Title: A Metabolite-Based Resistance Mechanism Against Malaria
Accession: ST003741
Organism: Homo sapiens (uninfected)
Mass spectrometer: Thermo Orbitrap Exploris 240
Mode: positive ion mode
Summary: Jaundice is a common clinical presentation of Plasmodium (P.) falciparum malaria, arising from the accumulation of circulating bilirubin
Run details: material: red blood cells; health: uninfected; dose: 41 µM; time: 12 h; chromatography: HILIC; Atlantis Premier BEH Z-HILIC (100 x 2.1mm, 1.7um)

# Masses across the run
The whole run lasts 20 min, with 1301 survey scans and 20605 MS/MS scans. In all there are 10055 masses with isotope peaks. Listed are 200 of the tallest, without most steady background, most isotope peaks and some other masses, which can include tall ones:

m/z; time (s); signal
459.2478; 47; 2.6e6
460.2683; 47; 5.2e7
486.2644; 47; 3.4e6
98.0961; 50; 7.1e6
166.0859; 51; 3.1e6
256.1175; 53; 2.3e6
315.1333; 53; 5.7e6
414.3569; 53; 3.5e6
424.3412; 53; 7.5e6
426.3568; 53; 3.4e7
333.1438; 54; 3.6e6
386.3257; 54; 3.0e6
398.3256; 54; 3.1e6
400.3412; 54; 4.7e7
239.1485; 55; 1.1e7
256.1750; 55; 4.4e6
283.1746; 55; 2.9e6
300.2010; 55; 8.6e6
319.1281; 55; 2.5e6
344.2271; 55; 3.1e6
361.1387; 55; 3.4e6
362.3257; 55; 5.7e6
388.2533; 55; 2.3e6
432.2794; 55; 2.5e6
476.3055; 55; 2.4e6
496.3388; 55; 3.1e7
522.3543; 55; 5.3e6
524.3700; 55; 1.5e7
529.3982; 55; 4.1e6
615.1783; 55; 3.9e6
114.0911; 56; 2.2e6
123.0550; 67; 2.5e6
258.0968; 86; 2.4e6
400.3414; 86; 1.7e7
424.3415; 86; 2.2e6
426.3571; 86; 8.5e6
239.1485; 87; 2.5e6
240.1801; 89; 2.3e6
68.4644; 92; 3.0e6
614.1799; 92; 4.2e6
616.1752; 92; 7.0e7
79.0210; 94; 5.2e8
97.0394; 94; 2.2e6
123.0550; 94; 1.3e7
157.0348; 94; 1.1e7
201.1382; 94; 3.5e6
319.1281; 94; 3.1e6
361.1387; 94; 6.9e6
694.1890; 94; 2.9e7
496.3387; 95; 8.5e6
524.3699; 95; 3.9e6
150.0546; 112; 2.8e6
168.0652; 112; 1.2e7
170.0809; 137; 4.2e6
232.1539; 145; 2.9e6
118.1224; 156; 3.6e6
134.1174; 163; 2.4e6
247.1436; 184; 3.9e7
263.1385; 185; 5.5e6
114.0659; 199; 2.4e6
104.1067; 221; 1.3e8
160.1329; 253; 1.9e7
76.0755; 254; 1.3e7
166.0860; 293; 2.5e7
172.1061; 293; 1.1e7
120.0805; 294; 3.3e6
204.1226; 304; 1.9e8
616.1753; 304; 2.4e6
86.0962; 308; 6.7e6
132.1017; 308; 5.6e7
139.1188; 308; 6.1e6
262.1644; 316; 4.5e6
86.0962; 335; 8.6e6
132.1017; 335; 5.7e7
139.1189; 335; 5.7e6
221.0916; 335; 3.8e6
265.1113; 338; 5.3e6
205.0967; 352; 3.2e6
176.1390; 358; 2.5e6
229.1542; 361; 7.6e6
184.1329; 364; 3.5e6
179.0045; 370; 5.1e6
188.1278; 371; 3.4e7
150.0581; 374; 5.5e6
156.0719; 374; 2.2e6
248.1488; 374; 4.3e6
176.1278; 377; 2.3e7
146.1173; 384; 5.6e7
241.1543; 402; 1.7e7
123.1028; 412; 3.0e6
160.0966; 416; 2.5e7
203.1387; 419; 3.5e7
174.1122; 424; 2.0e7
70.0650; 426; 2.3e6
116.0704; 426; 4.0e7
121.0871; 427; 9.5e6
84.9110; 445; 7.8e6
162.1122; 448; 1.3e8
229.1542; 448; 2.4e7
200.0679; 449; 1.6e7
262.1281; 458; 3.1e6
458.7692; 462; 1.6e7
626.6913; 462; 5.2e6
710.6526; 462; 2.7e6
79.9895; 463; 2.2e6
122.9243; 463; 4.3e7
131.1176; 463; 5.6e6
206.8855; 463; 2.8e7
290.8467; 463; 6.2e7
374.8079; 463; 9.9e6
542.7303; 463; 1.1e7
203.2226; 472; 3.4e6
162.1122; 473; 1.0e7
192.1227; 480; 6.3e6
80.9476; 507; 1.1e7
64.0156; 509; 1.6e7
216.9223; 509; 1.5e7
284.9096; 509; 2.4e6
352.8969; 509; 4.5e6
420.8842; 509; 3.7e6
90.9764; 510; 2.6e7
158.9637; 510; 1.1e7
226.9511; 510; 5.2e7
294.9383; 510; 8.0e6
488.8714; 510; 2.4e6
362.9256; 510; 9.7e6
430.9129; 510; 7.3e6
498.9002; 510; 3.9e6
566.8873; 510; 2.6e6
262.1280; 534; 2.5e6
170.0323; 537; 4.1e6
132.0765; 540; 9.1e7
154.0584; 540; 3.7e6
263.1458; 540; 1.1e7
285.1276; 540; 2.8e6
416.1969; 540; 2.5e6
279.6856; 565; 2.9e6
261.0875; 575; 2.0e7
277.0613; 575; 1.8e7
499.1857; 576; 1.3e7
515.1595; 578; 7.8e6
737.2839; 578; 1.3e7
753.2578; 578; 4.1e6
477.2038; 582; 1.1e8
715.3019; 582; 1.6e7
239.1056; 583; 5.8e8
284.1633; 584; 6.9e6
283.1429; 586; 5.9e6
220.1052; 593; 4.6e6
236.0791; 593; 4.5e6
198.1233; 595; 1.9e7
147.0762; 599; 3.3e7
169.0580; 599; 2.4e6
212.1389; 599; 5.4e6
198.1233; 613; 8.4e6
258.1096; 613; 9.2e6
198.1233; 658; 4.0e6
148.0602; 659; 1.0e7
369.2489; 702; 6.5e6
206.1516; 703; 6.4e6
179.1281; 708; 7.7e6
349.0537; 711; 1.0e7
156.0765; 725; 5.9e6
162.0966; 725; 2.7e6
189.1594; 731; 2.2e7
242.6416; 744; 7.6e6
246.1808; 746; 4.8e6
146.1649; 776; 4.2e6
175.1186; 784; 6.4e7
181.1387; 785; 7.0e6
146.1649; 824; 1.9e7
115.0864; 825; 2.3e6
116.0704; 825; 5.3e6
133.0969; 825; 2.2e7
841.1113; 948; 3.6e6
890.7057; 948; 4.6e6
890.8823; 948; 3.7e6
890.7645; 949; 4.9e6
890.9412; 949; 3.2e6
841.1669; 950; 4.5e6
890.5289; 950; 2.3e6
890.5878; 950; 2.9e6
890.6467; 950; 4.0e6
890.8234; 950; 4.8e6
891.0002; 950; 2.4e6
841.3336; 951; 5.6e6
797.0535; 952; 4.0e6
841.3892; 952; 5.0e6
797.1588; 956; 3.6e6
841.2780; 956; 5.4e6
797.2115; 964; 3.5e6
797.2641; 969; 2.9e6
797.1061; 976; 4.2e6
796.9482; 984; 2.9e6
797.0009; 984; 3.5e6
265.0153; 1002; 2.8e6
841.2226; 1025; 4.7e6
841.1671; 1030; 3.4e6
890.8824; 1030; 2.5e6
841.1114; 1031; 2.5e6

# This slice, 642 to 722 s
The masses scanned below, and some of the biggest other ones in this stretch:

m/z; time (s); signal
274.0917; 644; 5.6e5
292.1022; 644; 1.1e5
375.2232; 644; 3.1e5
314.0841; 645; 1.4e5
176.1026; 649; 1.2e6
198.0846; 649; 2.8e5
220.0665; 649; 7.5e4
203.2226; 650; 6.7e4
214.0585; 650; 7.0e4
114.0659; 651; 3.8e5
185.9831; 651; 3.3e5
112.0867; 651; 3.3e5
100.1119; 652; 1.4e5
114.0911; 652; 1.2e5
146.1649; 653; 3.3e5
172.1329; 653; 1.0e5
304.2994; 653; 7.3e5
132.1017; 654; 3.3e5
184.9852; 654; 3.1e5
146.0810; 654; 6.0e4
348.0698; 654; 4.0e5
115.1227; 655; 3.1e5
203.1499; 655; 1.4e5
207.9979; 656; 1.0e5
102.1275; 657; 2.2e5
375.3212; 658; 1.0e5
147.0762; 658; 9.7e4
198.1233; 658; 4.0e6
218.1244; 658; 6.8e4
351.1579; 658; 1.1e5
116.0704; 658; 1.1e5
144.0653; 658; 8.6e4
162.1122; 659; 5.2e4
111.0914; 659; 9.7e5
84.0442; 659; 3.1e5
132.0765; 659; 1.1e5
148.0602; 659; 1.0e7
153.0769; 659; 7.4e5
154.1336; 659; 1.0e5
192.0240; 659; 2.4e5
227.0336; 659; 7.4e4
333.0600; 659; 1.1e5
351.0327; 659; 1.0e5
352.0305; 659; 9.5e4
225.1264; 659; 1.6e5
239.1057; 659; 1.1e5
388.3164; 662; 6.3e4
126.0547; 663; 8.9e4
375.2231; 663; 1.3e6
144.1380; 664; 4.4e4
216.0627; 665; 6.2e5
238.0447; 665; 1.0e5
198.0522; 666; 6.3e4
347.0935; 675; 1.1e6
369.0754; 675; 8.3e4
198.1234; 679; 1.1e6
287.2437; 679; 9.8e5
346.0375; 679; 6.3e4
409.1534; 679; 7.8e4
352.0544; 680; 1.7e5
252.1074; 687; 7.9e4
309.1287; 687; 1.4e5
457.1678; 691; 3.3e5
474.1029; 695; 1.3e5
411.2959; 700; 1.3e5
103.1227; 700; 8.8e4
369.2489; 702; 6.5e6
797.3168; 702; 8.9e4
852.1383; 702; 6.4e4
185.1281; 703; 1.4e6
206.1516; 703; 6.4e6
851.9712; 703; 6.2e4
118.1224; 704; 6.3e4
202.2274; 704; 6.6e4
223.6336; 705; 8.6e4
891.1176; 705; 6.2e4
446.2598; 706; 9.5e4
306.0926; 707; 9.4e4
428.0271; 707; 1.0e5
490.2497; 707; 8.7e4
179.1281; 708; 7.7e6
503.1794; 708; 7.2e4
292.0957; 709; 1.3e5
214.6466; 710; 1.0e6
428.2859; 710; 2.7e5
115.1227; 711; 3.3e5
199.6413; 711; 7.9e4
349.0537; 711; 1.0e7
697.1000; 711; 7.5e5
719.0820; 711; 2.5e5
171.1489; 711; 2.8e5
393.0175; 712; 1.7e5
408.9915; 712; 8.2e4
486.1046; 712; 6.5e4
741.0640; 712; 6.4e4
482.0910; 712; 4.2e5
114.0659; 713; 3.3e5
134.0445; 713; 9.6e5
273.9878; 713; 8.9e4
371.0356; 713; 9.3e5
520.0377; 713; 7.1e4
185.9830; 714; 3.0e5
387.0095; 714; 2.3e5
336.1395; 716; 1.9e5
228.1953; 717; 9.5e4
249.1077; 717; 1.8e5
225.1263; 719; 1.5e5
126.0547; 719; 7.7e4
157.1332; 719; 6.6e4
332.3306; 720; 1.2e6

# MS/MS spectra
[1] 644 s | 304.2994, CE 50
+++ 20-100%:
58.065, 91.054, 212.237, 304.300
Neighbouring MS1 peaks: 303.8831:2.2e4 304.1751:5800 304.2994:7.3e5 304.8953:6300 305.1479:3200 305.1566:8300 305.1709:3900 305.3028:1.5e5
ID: Peaks explained: 212.237 C14H30N+, 91.054 C7H7+, 58.065 C3H8N+. Composition C21H38N+; not identified further. Likely class: Benzene and substituted derivatives.

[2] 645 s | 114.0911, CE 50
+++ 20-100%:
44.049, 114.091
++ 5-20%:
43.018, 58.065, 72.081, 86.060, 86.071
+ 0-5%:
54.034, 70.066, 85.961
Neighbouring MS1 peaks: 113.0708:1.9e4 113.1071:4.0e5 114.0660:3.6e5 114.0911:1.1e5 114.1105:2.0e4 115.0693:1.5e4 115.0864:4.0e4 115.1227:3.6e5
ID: Composition C6H12NO+; not identified further.

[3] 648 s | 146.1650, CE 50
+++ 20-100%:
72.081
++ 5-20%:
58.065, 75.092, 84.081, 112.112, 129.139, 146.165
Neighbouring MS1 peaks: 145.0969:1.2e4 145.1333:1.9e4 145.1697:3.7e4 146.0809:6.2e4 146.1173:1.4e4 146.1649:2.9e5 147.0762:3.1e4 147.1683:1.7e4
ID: Peaks explained: 129.139 C7H17N2+, 75.092 C3H11N2+, 72.081 C4H10N+, 58.065 C3H8N+. [M+H]+ of spermidine (C7H19N3); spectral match. NCCCCNCCCN. Belongs to Organic nitrogen compounds / Organonitrogen compounds.

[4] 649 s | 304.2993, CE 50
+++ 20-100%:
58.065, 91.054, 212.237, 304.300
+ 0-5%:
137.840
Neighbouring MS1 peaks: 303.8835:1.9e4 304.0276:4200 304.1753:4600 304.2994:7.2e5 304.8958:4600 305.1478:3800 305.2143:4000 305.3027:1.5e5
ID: Composition C21H38N+; not identified further. Likely class: Benzene and substituted derivatives.

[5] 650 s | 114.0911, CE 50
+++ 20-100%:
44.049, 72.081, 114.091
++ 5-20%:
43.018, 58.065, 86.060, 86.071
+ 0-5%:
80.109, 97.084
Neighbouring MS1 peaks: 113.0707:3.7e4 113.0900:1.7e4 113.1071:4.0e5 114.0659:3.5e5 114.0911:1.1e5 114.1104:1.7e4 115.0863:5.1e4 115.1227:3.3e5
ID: Composition C6H12NO+; not identified further.

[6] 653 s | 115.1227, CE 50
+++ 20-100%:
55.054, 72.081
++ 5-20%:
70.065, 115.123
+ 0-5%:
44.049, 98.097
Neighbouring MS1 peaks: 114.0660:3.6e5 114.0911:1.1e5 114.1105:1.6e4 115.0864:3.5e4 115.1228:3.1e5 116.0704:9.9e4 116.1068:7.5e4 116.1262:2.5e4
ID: Ion C6H15N2+, likely [M+H]+ of C6H14N2; structure open.
Chance of each structure for C6H14N2 [M+H]+: 2,4,5-trimethylimidazolidine, CC1NC(C)C(C)N1, p=0.05 | 2-methyl-1,3-diazepane, CC1NCCCCN1, p=0.04 | N'-ethenylbutane-1,4-diamine, C=CNCCCCN, p=0.04 | 2-(aziridin-1-yl)-2-methylpropan-1-amine, CC(C)(CN)N1CC1, p=0.03 | none of these, p=0.84

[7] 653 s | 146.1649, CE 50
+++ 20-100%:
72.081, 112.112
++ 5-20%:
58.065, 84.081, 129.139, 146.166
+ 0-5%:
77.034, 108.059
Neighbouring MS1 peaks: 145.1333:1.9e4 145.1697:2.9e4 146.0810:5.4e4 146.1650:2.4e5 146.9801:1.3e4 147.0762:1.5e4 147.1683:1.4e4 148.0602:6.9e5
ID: [M+H]+, C7H19N3, NCCCCNCCCN, spermidine [level 2] Regioisomers cannot be ruled out by MS2. (Organic nitrogen compounds > Organonitrogen compounds)

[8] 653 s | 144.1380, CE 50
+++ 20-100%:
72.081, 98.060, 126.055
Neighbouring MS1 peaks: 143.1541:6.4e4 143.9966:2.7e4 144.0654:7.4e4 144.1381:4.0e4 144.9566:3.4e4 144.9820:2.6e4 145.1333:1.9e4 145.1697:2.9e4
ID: Composition C8H18NO+; not identified further.

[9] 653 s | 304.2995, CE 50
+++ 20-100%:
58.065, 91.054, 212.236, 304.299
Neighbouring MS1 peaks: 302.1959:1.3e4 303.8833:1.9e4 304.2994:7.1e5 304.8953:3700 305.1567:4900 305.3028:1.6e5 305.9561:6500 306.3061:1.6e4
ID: Fragment formulas: 212.236 C14H30N+, 91.054 C7H7+, 58.065 C3H8N+. Benzododecinium, CCCCCCCCCCCC[N+](C)(C)Cc1ccccc1 or a close isomer (C21H38N, [M]+). Likely class: Benzene and substituted derivatives.

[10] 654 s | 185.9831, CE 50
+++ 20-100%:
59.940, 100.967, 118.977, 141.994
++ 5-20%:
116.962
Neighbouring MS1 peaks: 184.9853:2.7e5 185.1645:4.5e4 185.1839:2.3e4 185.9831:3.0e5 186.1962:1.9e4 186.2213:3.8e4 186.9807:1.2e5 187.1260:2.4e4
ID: Reads as inorganic or metal-containing ion.

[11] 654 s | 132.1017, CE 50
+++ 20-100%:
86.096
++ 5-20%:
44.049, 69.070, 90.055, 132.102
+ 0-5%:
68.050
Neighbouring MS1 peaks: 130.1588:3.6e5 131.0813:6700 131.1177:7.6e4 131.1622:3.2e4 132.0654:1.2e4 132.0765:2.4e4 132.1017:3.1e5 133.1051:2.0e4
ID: Likely Leucine, CC(C)CC(N)C(=O)O or a close isomer (C6H13NO2, [M+H]+). Likely class: Carboxylic acids and derivatives.

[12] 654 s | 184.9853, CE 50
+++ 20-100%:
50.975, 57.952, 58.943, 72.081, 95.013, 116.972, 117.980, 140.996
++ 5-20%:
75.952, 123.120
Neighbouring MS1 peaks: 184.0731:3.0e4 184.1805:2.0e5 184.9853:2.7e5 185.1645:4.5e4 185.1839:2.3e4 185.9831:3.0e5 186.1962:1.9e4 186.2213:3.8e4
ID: Reads as inorganic or metal-containing ion.

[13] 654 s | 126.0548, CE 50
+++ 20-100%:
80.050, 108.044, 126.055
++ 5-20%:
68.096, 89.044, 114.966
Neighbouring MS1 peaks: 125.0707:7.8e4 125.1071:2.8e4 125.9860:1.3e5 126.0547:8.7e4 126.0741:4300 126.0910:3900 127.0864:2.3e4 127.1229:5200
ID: Assigned ions: 108.044 C6H6NO+, 80.050 C5H6N+. Ion C6H8NO2+, likely [M+H]+ of C6H7NO2; structure open.

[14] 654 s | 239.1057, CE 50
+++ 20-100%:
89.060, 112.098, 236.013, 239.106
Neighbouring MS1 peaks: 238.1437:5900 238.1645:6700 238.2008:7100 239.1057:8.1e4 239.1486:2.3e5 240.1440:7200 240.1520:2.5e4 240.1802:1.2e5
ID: Ion formula probably C8H19N2O4S+. The spectrum may be mixed.
Chance of each structure for C8H18N2O4S [M+H]+: 4-(2-Hydroxyethyl)-1-piperazineethanesulfonic acid, O=S(=O)(O)CCN1CCN(CCO)CC1, p=0.14 | none of these, p=0.86

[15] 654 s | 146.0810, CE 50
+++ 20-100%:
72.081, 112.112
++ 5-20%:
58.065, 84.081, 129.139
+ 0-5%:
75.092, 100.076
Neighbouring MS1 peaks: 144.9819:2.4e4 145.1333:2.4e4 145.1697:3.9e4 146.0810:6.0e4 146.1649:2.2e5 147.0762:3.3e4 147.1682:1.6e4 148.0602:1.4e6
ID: Ion C6H12NO3+, likely [M+H]+ of C6H11NO3; structure open. Likely class: Carboxylic acids and derivatives.

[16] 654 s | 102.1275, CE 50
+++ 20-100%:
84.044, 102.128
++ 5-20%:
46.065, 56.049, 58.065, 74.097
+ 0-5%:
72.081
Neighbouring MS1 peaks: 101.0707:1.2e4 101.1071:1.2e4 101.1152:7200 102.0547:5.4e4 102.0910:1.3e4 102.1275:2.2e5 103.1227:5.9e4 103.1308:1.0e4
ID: Composition C6H16N+; not identified further.

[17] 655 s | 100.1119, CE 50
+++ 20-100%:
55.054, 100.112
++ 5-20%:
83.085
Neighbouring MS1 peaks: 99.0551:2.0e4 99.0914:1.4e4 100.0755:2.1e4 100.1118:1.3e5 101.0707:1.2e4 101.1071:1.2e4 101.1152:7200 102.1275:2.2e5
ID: Composition C6H14N+; not identified further.

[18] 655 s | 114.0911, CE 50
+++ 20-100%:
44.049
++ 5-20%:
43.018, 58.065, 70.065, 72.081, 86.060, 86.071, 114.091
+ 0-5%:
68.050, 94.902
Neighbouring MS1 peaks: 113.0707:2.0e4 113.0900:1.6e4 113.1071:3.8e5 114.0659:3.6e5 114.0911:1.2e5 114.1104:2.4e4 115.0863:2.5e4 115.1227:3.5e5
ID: Composition C6H12NO+; not identified further.

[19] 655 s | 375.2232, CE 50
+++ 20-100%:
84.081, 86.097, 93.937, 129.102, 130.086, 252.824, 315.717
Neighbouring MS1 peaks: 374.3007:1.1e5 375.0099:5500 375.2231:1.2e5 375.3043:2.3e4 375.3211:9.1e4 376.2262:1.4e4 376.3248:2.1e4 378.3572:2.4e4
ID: Assigned product ions: 130.086 C6H12NO2+, 129.102 C6H13N2O+, 86.097 C5H12N+, 84.081 C5H10N+. Ion C16H31N4O6+, likely [M+H]+ of C16H30N4O6; structure open. Likely class: Polypeptides.
Chance of each structure for C16H30N4O6 [M+H]+: leucylaspartyllysine, CC(C)CC(N)C(=O)NC(CC(=O)O)C(=O)NC(CCCCN)C(=O)O, p=0.05 | isoleucylaspartyllysine, CCC(C)C(N)C(=O)NC(CC(=O)O)C(=O)NC(CCCCN)C(=O)O, p=0.04 | aspartylleucyllysine, CC(C)CC(NC(=O)C(N)CC(=O)O)C(=O)NC(CCCCN)C(=O)O, p=0.03 | none of these, p=0.88

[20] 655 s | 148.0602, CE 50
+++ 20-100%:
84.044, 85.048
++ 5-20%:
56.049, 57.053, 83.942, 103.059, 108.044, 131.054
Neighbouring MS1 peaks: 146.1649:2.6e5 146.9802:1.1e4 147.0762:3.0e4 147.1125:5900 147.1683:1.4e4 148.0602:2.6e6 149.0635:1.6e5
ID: Composition C5H10NO4+; not identified further. Some main peaks are unassigned, so the spectrum may be mixed.

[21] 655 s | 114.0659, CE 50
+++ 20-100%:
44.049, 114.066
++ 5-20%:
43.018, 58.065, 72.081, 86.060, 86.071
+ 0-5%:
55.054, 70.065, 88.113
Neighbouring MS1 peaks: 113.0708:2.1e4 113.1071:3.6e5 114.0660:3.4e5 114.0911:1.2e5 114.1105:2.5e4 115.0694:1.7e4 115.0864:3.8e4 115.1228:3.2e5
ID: Assigned product ions: 86.071 C3H8N3+, 58.065 C3H8N+, 44.049 C2H6N+, 43.018 C2H3O+. [M+H]+ of C4H7N3O, probably Creatinine, CN1CC(=O)NC1=N. Likely class: Carboxylic acids and derivatives.
Chance of each structure for C4H7N3O [M+H]+: Creatinine, CN1CC(=O)NC1=N, p=0.87 | none of these, p=0.13

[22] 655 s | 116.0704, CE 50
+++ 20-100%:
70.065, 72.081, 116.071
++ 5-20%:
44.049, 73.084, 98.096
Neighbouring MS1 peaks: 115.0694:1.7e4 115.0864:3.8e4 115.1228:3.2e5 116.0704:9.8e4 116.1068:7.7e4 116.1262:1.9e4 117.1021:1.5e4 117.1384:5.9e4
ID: Best structure, with high confidence: Proline, O=C(O)C1CCCN1 (C5H9NO2, [M+H]+). Likely class: Carboxylic acids and derivatives.
Chance of each structure for C5H9NO2 [M+H]+: Proline, O=C(O)C1CCCN1, p=0.93 | none of these, p=0.07

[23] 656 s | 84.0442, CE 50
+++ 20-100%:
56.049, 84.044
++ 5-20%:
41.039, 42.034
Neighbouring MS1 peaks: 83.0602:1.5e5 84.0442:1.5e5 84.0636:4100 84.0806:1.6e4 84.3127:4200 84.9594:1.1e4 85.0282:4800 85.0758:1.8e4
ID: Comes out with scan 20, whose fragments include this mass, so it may be a piece formed before the scan. From this scan alone: Composition C4H6NO+; not identified further. May be an in-source fragment.

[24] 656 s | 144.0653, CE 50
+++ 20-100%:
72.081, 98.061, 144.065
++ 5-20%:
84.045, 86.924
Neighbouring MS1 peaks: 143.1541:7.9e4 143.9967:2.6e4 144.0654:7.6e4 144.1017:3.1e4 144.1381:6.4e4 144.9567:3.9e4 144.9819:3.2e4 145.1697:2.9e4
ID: Ion C6H10NO3+, likely [M+H]+ of C6H9NO3; structure open. Likely class: Carboxylic acids and derivatives. The spectrum may be mixed.
Chance of each structure for C6H9NO3 [M+H]+: Trimethadione, CN1C(=O)OC(C)(C)C1=O, p=0.35 | none of these, p=0.65

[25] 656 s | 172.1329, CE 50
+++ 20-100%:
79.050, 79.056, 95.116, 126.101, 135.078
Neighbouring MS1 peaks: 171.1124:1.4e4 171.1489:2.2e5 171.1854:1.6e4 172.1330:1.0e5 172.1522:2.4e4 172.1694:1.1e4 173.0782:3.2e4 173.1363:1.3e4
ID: Ion formula probably C9H18NO2+. Some main peaks are unassigned, so the spectrum may be mixed.

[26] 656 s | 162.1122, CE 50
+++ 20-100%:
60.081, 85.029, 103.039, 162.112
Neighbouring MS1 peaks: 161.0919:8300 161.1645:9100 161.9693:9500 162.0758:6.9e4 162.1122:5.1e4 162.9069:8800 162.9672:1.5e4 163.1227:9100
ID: Composition C7H16NO3+; not identified further.

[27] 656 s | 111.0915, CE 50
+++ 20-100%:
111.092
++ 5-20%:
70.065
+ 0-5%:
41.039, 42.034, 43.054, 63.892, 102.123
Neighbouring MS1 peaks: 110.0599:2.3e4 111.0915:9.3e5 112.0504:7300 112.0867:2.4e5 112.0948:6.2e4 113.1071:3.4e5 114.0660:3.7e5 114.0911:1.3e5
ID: Peaks explained: 70.065 C4H8N+, 42.034 C2H4N+. Composition C6H11N2+; not identified further.

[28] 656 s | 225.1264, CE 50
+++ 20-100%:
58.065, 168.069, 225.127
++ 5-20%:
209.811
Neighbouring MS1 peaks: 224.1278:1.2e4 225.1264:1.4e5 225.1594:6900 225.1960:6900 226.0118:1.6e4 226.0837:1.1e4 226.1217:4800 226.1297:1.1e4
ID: Fragments: 168.069 C5H14NO3S+, 58.065 C3H8N+. Ion C8H21N2O3S+, likely [M+H]+ of C8H20N2O3S; structure open.

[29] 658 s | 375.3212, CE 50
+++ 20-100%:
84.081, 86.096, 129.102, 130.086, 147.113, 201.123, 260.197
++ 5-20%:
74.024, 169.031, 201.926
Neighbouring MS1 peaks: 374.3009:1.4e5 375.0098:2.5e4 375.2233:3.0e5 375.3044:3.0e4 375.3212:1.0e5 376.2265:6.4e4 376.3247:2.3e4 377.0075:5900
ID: Composition C20H43N2O4+; not identified further. This scan alone may not settle the call. The spectrum may be mixed.

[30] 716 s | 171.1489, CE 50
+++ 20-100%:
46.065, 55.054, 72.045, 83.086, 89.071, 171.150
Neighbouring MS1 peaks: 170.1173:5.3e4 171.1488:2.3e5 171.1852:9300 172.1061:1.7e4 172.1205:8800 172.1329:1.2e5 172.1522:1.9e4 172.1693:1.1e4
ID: Best structure, with high confidence: 3-Cyclohexyl-1,1-dimethylurea, CN(C)C(=O)NC1CCCCC1 (C9H18N2O, [M+H]+). Likely class: Organic carbonic acids and derivatives.
Chance of each structure for C9H18N2O [M+H]+: 3-Cyclohexyl-1,1-dimethylurea, CN(C)C(=O)NC1CCCCC1, p=0.92 | none of these, p=0.08

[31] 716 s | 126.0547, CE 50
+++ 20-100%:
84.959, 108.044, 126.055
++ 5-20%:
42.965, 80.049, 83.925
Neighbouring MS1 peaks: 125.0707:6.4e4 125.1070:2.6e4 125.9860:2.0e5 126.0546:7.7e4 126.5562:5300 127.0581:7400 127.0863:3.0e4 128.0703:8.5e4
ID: Composition C6H8NO2+; not identified further. May be an in-source fragment.

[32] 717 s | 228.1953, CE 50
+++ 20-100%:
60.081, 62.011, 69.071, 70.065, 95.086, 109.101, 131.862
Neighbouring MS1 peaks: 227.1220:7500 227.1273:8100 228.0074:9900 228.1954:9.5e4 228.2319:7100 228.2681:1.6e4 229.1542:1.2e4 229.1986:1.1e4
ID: Composition C13H26NO2+; not identified further.

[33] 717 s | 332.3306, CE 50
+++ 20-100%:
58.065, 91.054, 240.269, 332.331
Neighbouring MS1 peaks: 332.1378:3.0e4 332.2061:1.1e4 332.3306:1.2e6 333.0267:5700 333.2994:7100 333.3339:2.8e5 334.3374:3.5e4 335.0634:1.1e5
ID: Fragment formulas: 240.269 C16H34N+, 91.054 C7H7+, 58.065 C3H8N+. Benzyl-dimethyl-tetradecylammonium, CCCCCCCCCCCCCC[N+](C)(C)Cc1ccccc1 or a close isomer (C23H42N, [M]+). Likely class: Benzene and substituted derivatives.

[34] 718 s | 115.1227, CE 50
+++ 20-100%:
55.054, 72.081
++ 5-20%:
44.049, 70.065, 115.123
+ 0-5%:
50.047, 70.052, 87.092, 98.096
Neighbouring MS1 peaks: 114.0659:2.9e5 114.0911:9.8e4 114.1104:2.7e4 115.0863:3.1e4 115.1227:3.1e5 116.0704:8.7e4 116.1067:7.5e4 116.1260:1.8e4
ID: Assigned product ions: 87.092 C4H11N2+, 72.081 C4H10N+, 70.065 C4H8N+, 55.054 C4H7+, 44.049 C2H6N+. Ion C6H15N2+, likely [M+H]+ of C6H14N2; structure open.
Chance of each structure for C6H14N2 [M+H]+: 2,4,5-trimethylimidazolidine, CC1NC(C)C(C)N1, p=0.05 | 2-methyl-1,3-diazepane, CC1NCCCCN1, p=0.04 | N'-ethenylbutane-1,4-diamine, C=CNCCCCN, p=0.04 | 2-(aziridin-1-yl)-2-methylpropan-1-amine, CC(C)(CN)N1CC1, p=0.03 | none of these, p=0.84

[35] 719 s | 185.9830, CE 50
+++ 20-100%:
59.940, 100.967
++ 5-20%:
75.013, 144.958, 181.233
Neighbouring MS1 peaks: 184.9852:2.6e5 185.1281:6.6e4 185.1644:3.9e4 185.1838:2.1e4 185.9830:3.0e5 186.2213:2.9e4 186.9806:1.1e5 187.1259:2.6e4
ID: Reads as inorganic or metal-containing ion.

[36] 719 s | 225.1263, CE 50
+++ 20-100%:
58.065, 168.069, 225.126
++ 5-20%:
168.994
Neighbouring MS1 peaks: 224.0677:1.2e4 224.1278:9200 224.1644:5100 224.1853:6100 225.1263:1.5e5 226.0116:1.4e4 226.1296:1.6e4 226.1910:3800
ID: Ion C8H21N2O3S+, likely [M+H]+ of C8H20N2O3S; structure open.

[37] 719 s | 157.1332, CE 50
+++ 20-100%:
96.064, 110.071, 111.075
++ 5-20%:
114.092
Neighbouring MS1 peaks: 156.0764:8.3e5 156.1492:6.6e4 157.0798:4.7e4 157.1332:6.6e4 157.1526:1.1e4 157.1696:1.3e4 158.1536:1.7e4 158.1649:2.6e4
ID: Composition C8H17N2O+; not identified further. This scan alone may not settle the call. Some main peaks are unassigned, so the spectrum may be mixed. The spectrum may be mixed.

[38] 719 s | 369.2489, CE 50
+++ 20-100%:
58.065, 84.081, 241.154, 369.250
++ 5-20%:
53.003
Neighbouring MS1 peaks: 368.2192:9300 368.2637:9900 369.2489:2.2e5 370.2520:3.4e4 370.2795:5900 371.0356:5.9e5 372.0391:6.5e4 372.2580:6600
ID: Ion formula probably C18H33N4O4+.

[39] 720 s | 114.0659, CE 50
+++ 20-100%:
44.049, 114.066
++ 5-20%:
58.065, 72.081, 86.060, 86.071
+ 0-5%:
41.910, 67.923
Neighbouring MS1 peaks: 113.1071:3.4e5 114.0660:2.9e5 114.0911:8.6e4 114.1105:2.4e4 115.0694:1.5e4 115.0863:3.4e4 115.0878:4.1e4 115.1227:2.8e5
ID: [M+H]+ of C4H7N3O, probably Creatinine, CN1CC(=O)NC1=N. Likely class: Carboxylic acids and derivatives.
Chance of each structure for C4H7N3O [M+H]+: Creatinine, CN1CC(=O)NC1=N, p=0.87 | none of these, p=0.13

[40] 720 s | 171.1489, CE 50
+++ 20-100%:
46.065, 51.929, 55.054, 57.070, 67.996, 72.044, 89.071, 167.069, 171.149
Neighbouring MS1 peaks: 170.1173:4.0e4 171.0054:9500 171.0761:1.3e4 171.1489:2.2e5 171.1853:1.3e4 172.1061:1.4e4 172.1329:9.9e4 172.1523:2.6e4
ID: [M+H]+ of C9H18N2O, probably 3-Cyclohexyl-1,1-dimethylurea, CN(C)C(=O)NC1CCCCC1. Likely class: Organic carbonic acids and derivatives.
Chance of each structure for C9H18N2O [M+H]+: 3-Cyclohexyl-1,1-dimethylurea, CN(C)C(=O)NC1CCCCC1, p=0.88 | none of these, p=0.12

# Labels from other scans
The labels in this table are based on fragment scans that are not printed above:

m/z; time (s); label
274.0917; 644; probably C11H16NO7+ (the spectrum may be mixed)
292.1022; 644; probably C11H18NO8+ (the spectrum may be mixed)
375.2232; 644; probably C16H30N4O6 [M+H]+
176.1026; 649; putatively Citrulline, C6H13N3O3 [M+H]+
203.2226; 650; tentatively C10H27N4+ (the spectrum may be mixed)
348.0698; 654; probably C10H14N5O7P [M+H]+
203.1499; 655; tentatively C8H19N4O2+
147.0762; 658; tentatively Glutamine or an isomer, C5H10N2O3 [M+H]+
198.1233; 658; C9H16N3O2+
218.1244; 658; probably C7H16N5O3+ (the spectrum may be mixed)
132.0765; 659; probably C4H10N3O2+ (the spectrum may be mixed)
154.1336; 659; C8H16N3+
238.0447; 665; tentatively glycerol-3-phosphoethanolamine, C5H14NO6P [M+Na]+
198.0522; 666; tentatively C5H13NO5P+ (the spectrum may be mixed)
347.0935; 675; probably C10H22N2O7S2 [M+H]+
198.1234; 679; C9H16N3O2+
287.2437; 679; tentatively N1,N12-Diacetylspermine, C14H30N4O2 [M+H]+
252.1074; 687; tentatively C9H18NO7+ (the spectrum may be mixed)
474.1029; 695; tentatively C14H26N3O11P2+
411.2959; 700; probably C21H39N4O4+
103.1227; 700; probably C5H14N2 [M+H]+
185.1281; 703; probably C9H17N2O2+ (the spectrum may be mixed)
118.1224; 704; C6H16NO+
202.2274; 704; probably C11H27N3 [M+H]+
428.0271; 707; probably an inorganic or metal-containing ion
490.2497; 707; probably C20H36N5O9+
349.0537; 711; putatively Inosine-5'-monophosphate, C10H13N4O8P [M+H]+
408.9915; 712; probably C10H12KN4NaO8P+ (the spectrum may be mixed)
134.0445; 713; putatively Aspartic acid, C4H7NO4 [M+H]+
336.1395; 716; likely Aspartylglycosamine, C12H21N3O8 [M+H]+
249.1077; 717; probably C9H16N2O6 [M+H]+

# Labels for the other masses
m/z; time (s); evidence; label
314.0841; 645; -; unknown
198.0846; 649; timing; probably [M+Na]+ of the molecule that gives 176.1026 (putatively Citrulline)
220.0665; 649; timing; probably [M+2Na-H]+ of the molecule that gives 176.1026 (putatively Citrulline)
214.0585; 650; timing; probably [M+K]+ of the molecule that gives 176.1026 (putatively Citrulline)
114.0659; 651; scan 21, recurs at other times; likely Creatinine, C4H7N3O [M+H]+ (perhaps background, or a peak's tail)
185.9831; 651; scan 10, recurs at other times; probably an inorganic or metal-containing ion (perhaps background, or a peak's tail)
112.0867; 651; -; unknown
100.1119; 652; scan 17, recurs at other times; C6H14N+ (perhaps background, or a peak's tail)
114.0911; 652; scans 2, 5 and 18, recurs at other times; C6H12NO+ (perhaps background, or a peak's tail)
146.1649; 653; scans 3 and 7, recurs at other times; putatively spermidine, C7H19N3 [M+H]+ (perhaps background, or a peak's tail)
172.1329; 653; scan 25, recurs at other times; tentatively C9H18NO2+ (the spectrum may be mixed) (perhaps background, or a peak's tail)
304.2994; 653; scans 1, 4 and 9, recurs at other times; Benzododecinium or an isomer, C21H38N [M]+, usually a lab contaminant (perhaps background, or a peak's tail)
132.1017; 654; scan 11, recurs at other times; likely Leucine or an isomer, C6H13NO2 [M+H]+ (perhaps background, or a peak's tail)
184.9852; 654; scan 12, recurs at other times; probably an inorganic or metal-containing ion (perhaps background, or a peak's tail)
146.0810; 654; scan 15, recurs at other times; probably C6H11NO3 [M+H]+ (perhaps background, or a peak's tail)
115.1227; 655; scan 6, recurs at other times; probably C6H14N2 [M+H]+ (perhaps background, or a peak's tail)
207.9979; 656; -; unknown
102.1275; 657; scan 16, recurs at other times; probably C6H16N+ (perhaps background, or a peak's tail)
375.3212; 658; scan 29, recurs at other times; probably C20H43N2O4+ (the spectrum may be mixed) (perhaps background, or a peak's tail)
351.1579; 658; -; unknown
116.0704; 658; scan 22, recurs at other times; Proline, C5H9NO2 [M+H]+ (perhaps background, or a peak's tail)
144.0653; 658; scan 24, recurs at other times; probably C6H9NO3 [M+H]+ (the spectrum may be mixed) (perhaps background, or a peak's tail)
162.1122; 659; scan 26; C7H16NO3+
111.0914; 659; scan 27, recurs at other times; C6H11N2+ (perhaps background, or a peak's tail)
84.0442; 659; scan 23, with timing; C4H6NO+, probably an in-source fragment of the molecule that gives 148.0602 (C5H10NO4+)
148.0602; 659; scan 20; probably C5H10NO4+ (the spectrum may be mixed)
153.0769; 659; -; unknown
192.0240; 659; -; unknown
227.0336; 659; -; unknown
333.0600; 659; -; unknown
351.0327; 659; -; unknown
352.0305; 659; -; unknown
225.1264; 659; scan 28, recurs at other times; probably C8H20N2O3S [M+H]+ (perhaps background, or a peak's tail)
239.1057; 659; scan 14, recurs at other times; tentatively C8H19N2O4S+ (the spectrum may be mixed) (perhaps background, or a peak's tail)
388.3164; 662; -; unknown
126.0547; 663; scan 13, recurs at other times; probably C6H7NO2 [M+H]+ (perhaps background, or a peak's tail)
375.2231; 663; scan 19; probably C16H30N4O6 [M+H]+
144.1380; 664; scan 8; C8H18NO+
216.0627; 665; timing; probably [M+H]+ of the molecule that gives 238.0447 (tentatively glycerol-3-phosphoethanolamine)
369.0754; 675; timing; probably [M+Na]+ of the molecule that gives 347.0935 (C10H22N2O7S2)
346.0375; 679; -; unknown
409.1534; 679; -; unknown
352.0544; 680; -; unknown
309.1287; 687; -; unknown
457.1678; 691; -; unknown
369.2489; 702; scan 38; tentatively C18H33N4O4+
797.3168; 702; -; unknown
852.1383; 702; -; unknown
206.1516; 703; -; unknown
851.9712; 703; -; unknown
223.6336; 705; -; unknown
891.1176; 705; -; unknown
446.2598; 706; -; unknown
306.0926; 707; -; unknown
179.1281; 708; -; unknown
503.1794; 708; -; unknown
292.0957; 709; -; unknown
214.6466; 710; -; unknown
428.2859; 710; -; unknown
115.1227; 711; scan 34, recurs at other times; probably C6H14N2 [M+H]+ (perhaps background, or a peak's tail)
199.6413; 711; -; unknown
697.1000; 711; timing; probably [2M+H]+ of the molecule that gives 349.0537 (putatively Inosine-5'-monophosphate)
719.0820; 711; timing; probably [2M+Na]+ of the molecule that gives 349.0537 (putatively Inosine-5'-monophosphate)
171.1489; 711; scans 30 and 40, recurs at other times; 3-Cyclohexyl-1,1-dimethylurea, C9H18N2O [M+H]+ (perhaps background, or a peak's tail)
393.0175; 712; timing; probably [M+2Na-H]+ of the molecule that gives 349.0537 (putatively Inosine-5'-monophosphate)
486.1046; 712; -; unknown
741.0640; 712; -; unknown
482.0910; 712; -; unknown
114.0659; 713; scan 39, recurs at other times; likely Creatinine, C4H7N3O [M+H]+ (perhaps background, or a peak's tail)
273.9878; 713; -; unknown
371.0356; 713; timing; probably [M+Na]+ of the molecule that gives 349.0537 (putatively Inosine-5'-monophosphate)
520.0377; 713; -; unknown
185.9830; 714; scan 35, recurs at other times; probably an inorganic or metal-containing ion (perhaps background, or a peak's tail)
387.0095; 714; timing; probably [M+K]+ of the molecule that gives 349.0537 (putatively Inosine-5'-monophosphate)
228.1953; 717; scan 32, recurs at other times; C13H26NO2+ (perhaps background, or a peak's tail)
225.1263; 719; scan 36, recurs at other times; probably C8H20N2O3S [M+H]+ (perhaps background, or a peak's tail)
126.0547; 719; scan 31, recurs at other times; C6H8NO2+ (perhaps background, or a peak's tail)
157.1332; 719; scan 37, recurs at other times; probably C8H17N2O+ (the spectrum may be mixed) (perhaps background, or a peak's tail)
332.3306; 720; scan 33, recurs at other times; Benzyl-dimethyl-tetradecylammonium or an isomer, C23H42N [M]+, usually a lab contaminant (perhaps background, or a peak's tail)

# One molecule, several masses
- At 649 s, 4 masses probably come from one molecule, putatively Citrulline (C6H13N3O3): 176.1026 [M+H]+, 198.0846 [M+Na]+, 214.0585 [M+K]+ and 220.0665 [M+2Na-H]+.
- At 665 s, 2 masses probably come from one molecule, tentatively glycerol-3-phosphoethanolamine (C5H14NO6P): 238.0447 [M+Na]+ and 216.0627 [M+H]+.
- At 675 s, 2 masses probably come from one molecule, C10H22N2O7S2: 347.0935 [M+H]+ and 369.0754 [M+Na]+.
- At 711 s, 6 masses probably come from one molecule, putatively Inosine-5'-monophosphate (C10H13N4O8P): 349.0537 [M+H]+, 371.0356 [M+Na]+, 387.0095 [M+K]+, 393.0175 [M+2Na-H]+, 697.1000 [2M+H]+ and 719.0820 [2M+Na]+.